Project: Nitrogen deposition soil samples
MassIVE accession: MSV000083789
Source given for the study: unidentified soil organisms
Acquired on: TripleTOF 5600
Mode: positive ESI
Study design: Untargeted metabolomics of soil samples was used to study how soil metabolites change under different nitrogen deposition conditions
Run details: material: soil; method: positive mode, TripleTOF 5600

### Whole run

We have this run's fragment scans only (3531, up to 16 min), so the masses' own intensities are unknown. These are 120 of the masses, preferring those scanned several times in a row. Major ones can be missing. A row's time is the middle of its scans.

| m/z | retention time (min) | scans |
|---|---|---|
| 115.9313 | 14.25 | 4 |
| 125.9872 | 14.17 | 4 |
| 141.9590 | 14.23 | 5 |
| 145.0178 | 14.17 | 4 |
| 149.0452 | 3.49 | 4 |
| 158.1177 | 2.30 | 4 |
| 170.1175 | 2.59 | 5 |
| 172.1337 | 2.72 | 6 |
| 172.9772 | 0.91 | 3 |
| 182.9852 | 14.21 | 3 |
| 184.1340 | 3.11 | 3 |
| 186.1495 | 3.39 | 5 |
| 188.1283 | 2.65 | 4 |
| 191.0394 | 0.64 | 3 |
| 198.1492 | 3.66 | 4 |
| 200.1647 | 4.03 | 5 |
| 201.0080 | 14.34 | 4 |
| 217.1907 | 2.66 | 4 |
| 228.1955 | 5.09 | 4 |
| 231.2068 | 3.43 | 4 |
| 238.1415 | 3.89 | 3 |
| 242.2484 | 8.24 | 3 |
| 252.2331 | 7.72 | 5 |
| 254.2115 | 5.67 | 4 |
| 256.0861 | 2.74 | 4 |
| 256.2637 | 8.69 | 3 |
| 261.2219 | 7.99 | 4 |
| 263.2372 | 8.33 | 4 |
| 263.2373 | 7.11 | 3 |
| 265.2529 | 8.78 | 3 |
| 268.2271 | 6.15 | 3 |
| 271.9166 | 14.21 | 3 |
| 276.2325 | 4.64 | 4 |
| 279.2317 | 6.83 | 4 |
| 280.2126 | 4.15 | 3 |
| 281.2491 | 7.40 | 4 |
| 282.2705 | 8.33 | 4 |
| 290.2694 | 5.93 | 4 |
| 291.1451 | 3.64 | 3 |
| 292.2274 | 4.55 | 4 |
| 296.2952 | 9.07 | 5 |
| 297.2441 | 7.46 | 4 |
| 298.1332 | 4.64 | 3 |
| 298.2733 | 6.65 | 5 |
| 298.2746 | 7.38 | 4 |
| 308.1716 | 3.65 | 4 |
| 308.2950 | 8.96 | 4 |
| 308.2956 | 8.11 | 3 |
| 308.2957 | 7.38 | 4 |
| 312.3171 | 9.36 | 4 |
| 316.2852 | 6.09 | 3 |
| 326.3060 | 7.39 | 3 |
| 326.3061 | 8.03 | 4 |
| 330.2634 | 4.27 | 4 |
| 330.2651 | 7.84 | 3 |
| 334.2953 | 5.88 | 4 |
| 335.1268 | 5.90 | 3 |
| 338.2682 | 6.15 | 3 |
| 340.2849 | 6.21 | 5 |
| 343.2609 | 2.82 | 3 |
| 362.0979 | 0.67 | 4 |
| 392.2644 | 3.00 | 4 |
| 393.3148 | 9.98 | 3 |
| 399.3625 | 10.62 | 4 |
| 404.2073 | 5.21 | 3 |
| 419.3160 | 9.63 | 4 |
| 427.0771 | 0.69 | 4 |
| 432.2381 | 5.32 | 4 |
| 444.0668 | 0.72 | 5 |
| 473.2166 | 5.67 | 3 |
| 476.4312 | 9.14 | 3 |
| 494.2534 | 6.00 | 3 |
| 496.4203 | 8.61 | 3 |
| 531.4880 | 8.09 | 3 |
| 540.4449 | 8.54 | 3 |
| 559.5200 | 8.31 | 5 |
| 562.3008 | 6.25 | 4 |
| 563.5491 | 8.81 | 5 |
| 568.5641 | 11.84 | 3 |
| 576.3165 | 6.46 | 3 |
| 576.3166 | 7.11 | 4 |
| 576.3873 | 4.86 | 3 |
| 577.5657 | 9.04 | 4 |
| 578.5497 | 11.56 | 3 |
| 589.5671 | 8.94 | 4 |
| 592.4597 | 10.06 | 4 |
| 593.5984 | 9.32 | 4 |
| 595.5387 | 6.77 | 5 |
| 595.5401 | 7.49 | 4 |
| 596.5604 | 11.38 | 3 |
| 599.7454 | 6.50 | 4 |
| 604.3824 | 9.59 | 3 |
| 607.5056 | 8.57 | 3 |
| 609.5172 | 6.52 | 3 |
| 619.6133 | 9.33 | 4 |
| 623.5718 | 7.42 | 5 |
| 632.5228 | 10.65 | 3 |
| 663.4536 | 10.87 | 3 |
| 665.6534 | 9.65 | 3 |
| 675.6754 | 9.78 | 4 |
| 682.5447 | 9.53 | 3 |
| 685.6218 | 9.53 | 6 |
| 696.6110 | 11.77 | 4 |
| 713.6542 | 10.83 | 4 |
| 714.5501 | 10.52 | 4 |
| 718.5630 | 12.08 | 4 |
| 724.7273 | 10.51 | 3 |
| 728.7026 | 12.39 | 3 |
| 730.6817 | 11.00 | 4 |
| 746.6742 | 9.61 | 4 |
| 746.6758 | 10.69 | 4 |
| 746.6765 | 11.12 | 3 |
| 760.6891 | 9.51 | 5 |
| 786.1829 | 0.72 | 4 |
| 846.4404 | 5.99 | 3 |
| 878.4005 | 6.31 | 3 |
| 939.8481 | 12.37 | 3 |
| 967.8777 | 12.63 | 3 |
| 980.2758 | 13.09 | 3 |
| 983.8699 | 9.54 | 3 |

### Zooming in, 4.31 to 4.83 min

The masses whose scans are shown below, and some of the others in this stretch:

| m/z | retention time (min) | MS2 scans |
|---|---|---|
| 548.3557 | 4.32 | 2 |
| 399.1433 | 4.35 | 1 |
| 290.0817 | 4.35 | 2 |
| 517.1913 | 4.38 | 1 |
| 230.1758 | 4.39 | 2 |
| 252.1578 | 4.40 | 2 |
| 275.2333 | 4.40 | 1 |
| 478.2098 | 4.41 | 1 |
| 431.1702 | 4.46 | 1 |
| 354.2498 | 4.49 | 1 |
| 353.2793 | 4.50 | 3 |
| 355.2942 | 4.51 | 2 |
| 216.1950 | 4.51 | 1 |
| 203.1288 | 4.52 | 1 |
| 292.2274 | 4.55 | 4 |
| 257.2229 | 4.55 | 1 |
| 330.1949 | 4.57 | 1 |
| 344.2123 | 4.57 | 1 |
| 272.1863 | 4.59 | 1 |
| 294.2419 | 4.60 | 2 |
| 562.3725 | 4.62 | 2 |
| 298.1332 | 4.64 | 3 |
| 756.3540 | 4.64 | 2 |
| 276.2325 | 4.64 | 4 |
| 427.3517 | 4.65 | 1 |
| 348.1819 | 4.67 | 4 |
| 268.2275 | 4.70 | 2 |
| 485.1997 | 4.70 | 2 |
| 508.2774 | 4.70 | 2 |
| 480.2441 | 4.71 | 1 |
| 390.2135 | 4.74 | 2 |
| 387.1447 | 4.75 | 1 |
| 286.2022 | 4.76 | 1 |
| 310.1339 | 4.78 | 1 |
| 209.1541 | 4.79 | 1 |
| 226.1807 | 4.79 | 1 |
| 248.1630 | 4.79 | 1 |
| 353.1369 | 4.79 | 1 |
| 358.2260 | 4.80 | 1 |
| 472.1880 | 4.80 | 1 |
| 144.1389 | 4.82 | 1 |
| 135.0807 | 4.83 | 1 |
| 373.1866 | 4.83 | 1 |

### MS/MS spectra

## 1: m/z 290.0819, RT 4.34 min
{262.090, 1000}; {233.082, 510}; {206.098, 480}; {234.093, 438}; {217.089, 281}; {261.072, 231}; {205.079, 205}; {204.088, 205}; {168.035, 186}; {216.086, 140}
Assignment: Ion C18H12NO3+, likely [M+H]+ of C18H11NO3; structure open.

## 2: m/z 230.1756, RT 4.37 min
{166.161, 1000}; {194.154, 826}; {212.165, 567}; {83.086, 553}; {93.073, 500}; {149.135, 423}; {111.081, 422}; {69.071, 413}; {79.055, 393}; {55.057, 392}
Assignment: Ion C12H24NO3+, likely [M+H]+ of C12H23NO3; structure open.

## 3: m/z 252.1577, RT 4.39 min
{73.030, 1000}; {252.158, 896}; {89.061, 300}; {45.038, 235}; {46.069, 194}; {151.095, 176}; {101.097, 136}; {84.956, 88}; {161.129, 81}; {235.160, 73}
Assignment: Comes out with scan 2, and together they fit one molecule, C12H23NO3, as [M+H]+ there and [M+Na]+ here. So this ion is probably C12H23NNaO3+.

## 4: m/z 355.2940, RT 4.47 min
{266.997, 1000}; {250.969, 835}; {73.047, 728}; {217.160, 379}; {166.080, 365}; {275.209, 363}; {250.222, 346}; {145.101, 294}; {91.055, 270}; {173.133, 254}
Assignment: Low-mass fragments fit 91.055 C7H7+. Possible markers: 91.055 (benzyl or tropylium).

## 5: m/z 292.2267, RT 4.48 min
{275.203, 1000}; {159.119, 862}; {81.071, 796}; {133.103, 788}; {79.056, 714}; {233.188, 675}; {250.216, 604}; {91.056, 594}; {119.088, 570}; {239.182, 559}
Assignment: Mass differences fit C2H2O to 250.216. Low-mass fragments fit 133.103 C10H13+, 81.071 C6H9+.

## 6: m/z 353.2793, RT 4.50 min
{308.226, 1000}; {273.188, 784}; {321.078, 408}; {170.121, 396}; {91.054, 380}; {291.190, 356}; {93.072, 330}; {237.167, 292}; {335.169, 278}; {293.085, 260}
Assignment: Unknown.

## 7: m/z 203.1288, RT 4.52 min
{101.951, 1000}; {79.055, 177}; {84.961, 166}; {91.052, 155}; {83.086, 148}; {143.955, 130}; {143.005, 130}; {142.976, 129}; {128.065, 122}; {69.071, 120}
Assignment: Ion formula probably C10H19O4+. Another ion of the same compound would help confirm this. Some main peaks are unassigned, so the spectrum may be mixed.

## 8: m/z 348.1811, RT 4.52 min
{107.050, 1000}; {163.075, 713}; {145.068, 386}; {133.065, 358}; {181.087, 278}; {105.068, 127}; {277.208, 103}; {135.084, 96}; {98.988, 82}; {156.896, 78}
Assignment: Ion C19H26NO5+, likely [M+NH4]+ of C19H22O5; structure open. A better scan would help confirm this.
Possible structures for C19H22O5 [M+NH4]+ (probability):
- OCC(O)COc1ccc(Cc2ccc(OCC3CO3)cc2)cc1, p=19%
- none of these, p=81%
Annotated peaks:
- 181.087 C10H13O3+ (loss of C9H13NO2)
- 163.075 C10H11O2+ (loss of C9H15NO3)
- 133.065 C9H9O+
- 107.050 C7H7O+

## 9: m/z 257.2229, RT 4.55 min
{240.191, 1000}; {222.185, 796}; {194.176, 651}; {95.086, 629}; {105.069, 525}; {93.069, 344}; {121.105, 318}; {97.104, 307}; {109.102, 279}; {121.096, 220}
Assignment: Composition C14H29N2O2+; not identified further. Another ion of the same compound would help confirm this.

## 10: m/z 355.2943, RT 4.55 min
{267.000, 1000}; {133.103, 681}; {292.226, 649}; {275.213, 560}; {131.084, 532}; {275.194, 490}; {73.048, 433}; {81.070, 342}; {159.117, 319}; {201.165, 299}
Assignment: Low-mass fragments fit 81.070 C6H9+.

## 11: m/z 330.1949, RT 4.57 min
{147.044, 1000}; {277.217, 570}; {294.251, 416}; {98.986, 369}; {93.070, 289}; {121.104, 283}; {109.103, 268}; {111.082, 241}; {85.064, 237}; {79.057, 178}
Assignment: Low-mass fragments fit 111.082 C7H11O+, 109.103 C8H13+, 93.070 C7H9+.

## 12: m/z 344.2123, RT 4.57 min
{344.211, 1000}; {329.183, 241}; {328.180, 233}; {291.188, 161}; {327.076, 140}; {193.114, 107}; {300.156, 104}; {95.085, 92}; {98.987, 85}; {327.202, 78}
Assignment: Ion formula probably C23H26N3+. A better scan would help confirm this.

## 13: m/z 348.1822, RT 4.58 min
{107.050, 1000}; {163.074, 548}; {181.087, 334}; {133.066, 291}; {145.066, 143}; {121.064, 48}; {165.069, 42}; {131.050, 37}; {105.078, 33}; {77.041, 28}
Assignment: [M+NH4]+ of C19H22O5; best candidate, uncertain: OCC(O)COc1ccc(Cc2ccc(OCC3CO3)cc2)cc1.
Possible structures for C19H22O5 [M+NH4]+ (probability):
- OCC(O)COc1ccc(Cc2ccc(OCC3CO3)cc2)cc1, p=61%
- none of these, p=39%
Annotated peaks:
- 181.087 C10H13O3+ (loss of C9H13NO2)
- 165.069 C13H9+
- 145.066 C10H9O+
- 133.066 C9H9O+
- 121.064 C8H9O+
- 107.050 C7H7O+

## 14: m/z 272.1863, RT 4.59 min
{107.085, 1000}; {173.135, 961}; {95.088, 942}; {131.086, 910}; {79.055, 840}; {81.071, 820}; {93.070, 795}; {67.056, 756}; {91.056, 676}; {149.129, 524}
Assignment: Composition C14H26NO4+; not identified further.

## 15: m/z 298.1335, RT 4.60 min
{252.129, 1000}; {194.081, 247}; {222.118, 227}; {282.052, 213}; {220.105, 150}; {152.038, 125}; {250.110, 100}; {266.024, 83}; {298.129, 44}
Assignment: Mass differences fit CH2O2 to 252.129.

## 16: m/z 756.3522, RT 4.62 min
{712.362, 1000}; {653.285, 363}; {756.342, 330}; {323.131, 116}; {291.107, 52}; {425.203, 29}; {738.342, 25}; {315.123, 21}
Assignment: Mass differences fit CO2 to 712.362. Candidate ion formulas, none certain: C40H55NO11P+ 0.25.

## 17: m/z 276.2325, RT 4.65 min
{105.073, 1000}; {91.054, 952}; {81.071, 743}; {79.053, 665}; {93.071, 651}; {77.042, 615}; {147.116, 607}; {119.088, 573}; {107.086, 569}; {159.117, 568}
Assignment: Composition C18H30NO+; not identified further. A better scan would help confirm this.
Annotated peaks:
- 159.117 C12H15+ (loss of C6H15NO)
- 107.086 C8H11+ (loss of C10H19NO)
- 93.071 C7H9+ (loss of C11H21NO)
- 91.054 C7H7+ (loss of C11H23NO)
- 81.071 C6H9+ (loss of C12H21NO)
- 79.053 C6H7+ (loss of C12H23NO)

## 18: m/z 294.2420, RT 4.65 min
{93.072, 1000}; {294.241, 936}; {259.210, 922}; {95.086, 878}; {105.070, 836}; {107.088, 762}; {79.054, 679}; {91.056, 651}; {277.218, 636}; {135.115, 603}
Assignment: Composition C18H32NO2+; not identified further. Some main peaks are unassigned, so the spectrum may be mixed.

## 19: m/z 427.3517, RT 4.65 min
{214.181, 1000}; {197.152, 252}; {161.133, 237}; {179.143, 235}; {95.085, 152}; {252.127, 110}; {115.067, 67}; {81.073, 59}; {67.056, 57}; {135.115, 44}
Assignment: Ion formula probably C24H47N2O4+.
Annotated peaks:
- 214.181 C12H24NO2+
- 179.143 C12H19O+
- 161.133 C12H17+
- 95.085 C7H11+

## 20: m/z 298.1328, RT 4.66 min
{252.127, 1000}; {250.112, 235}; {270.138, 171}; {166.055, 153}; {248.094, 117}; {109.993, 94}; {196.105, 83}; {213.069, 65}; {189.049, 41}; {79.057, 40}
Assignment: Mass differences fit CO to 270.138, CH2O2 to 252.127.

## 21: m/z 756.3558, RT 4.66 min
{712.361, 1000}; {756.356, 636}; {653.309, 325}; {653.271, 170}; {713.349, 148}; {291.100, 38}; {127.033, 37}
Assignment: Mass differences fit HNCO to 713.349. Candidate ion formulas, none certain: C47H50NO8+ 0.12.

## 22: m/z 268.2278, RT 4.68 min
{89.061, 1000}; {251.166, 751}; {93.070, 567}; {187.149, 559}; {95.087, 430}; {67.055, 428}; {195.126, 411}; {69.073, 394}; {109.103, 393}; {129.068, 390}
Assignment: Ion formula probably C16H30NO2+. Some main peaks are unassigned, so the spectrum may be mixed.

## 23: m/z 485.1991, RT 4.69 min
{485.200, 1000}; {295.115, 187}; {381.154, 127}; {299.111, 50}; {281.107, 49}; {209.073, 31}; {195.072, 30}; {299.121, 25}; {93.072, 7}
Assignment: Ion C21H34NaO11+, likely [M+Na]+ of C21H34O11; structure open. Class: Carboxylic acids and derivatives. A better scan would help confirm this.
Possible structures for C21H34O11 [M+Na]+ (probability):
- COC(=O)CC(C)OC(=O)CC(C)OC(=O)CC(C)OC(=O)CC(C)OC(=O)CC(C)O (in silico), p=21%
- none of these, p=79%
Annotated peaks:
- 485.200 C21H34NaO11+ (precursor)
- 295.115 C13H20NaO6+ (loss of C8H14O5)

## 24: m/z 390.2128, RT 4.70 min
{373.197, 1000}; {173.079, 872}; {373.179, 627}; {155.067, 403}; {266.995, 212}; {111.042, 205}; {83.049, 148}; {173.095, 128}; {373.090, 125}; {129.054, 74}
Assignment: Composition C18H32NO8+; not identified further. A better scan would help confirm this. Some main peaks are unassigned, so the spectrum may be mixed.

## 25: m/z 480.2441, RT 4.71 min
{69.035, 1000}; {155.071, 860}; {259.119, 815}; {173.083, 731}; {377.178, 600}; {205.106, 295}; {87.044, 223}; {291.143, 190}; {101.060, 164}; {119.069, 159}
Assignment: Appears at about the same time as scan 23, and together they fit one molecule, C21H34O11, as [M+Na]+ there and [M+NH4]+ here. So this ion is probably C21H38NO11+.
Possible structures for C21H34O11 [M+NH4]+ (probability):
- COC(=O)CC(C)OC(=O)CC(C)OC(=O)CC(C)OC(=O)CC(C)OC(=O)CC(C)O (in silico), p=20%
- none of these, p=80%
Annotated peaks:
- 291.143 C13H23O7+ (loss of C8H15NO4)
- 259.119 C12H19O6+
- 205.106 C9H17O5+
- 173.083 C8H13O4+
- 155.071 C8H11O3+
- 101.060 C5H9O2+
- 87.044 C4H7O2+

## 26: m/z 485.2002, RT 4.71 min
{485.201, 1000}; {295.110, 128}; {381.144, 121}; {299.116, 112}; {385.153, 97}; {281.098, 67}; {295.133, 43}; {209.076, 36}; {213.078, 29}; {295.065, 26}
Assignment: Composition C21H34NaO11+; not identified further. A better scan would help confirm this.

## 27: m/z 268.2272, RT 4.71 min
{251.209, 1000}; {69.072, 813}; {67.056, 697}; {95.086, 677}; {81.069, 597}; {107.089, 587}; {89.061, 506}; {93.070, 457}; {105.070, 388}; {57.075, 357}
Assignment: Ion formula probably C16H30NO2+. Some main peaks are unassigned, so the spectrum may be mixed.

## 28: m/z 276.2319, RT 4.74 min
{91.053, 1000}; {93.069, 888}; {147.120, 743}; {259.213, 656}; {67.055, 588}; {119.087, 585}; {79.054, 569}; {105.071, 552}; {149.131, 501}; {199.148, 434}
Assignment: Ion formula probably C18H30NO+.

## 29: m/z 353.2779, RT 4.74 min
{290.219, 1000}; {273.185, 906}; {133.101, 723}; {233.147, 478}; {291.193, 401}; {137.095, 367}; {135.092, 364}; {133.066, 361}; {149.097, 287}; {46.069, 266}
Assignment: Low-mass fragments fit 135.092 C8H11N2+.

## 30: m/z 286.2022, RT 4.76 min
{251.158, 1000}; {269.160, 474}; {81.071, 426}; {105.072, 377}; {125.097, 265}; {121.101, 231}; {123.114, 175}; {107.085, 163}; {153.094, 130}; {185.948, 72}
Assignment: Ion formula probably C15H28NO4+. Some main peaks are unassigned, so the spectrum may be mixed.

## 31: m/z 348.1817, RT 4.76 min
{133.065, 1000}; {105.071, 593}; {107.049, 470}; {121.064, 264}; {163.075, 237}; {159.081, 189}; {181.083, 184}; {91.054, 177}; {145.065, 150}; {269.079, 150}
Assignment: Ion C19H26NO5+, likely [M+NH4]+ of C19H22O5; structure open.
Possible structures for C19H22O5 [M+NH4]+ (probability):
- OCC(O)COc1ccc(Cc2ccc(OCC3CO3)cc2)cc1, p=18%
- OCC(O)COc1ccccc1Cc1ccccc1OCC1CO1, p=6%
- OCC(O)COc1ccccc1Cc1ccc(OCC2CO2)cc1, p=5%
- none of these, p=71%
Annotated peaks:
- 163.075 C10H11O2+ (loss of C9H15NO3)
- 159.081 C11H11O+ (loss of C8H15NO4)
- 145.065 C10H9O+
- 133.065 C9H9O+
- 121.064 C8H9O+
- 107.049 C7H7O+
- 105.071 C8H9+
- 91.054 C7H7+

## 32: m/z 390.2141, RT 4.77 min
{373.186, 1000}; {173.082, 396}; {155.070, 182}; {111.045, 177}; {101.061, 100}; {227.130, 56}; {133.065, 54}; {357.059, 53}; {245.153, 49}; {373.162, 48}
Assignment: Ion C18H32NO8+, likely [M+NH4]+ of C18H28O8; structure open. Class: Carboxylic acids and derivatives.
Possible structures for C18H28O8 [M+NH4]+ (probability):
- O=C1CCCCC(=O)OCCOC(=O)CCCCC(=O)OCCCCO1 (in silico), p=11%
- none of these, p=89%
Annotated peaks:
- 373.186 C18H29O8+ (loss of NH3)
- 245.153 C16H21O2+
- 173.082 C8H13O4+
- 155.070 C8H11O3+
- 133.065 C9H9O+
- 111.045 C6H7O2+
- 101.061 C5H9O2+

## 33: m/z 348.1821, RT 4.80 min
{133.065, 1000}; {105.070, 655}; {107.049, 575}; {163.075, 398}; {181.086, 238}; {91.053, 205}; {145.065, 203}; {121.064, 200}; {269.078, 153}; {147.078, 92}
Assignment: Ion C19H26NO5+, likely [M+NH4]+ of C19H22O5; structure open.
Possible structures for C19H22O5 [M+NH4]+ (probability):
- OCC(O)COc1ccc(Cc2ccc(OCC3CO3)cc2)cc1, p=18%
- OCC(O)COc1ccccc1Cc1ccccc1OCC1CO1, p=6%
- OCC(O)COc1ccccc1Cc1ccc(OCC2CO2)cc1, p=5%
- none of these, p=71%
Annotated peaks:
- 181.086 C10H13O3+ (loss of C9H13NO2)
- 163.075 C10H11O2+ (loss of C9H15NO3)
- 145.065 C10H9O+
- 133.065 C9H9O+
- 121.064 C8H9O+
- 107.049 C7H7O+
- 105.070 C8H9+
- 91.053 C7H7+

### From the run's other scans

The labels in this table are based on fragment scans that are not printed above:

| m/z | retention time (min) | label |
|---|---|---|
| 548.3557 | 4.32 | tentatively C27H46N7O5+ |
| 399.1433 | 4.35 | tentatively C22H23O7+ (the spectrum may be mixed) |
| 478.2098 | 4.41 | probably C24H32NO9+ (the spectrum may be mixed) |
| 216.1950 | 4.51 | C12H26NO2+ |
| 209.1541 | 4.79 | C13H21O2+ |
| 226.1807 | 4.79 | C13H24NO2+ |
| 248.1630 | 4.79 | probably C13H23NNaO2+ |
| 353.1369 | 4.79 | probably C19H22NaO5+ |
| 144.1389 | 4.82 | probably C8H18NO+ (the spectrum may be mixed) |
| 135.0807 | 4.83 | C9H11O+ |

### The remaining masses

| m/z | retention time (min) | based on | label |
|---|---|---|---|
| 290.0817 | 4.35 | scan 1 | probably C18H11NO3 [M+H]+ |
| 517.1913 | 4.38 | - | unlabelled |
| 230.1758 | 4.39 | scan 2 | probably C12H23NO3 [M+H]+ |
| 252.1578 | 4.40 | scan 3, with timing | probably [M+Na]+ of the molecule that gives 230.1758 (C12H23NO3) |
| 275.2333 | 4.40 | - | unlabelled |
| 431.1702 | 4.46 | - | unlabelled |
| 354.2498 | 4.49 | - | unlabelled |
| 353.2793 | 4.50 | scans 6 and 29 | unlabelled |
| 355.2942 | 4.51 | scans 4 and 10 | unlabelled |
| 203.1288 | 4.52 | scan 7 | tentatively C10H19O4+ (the spectrum may be mixed) |
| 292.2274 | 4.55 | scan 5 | unlabelled |
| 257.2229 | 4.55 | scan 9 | probably C14H29N2O2+ |
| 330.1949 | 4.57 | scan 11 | unlabelled |
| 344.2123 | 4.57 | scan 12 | tentatively C23H26N3+ |
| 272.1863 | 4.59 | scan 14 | probably C14H26NO4+ |
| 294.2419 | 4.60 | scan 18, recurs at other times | probably C18H32NO2+ (the spectrum may be mixed) (perhaps background, or a peak's tail) |
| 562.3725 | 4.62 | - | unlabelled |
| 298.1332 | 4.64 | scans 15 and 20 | unlabelled |
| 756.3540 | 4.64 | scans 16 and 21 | unlabelled |
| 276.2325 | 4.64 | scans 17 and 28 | probably C18H30NO+ |
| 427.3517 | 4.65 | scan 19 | tentatively C24H47N2O4+ |
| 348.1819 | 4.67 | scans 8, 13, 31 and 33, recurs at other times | tentatively OCC(O)COc1ccc(Cc2ccc(OCC3CO3)cc2)cc1, C19H22O5 [M+NH4]+ (perhaps background, or a peak's tail) |
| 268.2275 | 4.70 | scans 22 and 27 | tentatively C16H30NO2+ (the spectrum may be mixed) |
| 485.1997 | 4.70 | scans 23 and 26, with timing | probably [M+Na]+ of the molecule that gives 480.2441 (C21H34O11) |
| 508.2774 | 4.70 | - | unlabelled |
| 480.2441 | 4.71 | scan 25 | probably C21H34O11 [M+NH4]+ |
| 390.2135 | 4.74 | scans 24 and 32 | probably C18H28O8 [M+NH4]+ |
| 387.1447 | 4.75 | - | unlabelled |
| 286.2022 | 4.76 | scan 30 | tentatively C15H28NO4+ (the spectrum may be mixed) |
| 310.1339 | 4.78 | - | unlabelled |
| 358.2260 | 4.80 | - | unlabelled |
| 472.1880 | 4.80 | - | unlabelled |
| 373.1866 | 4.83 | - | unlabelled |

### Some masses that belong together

- At 4.39 min, 2 masses probably come from one molecule, C12H23NO3: 230.1758 [M+H]+ and 252.1578 [M+Na]+.
- At 4.71 min, 2 masses probably come from one molecule, C21H34O11: 480.2441 [M+NH4]+ and 485.1997 [M+Na]+.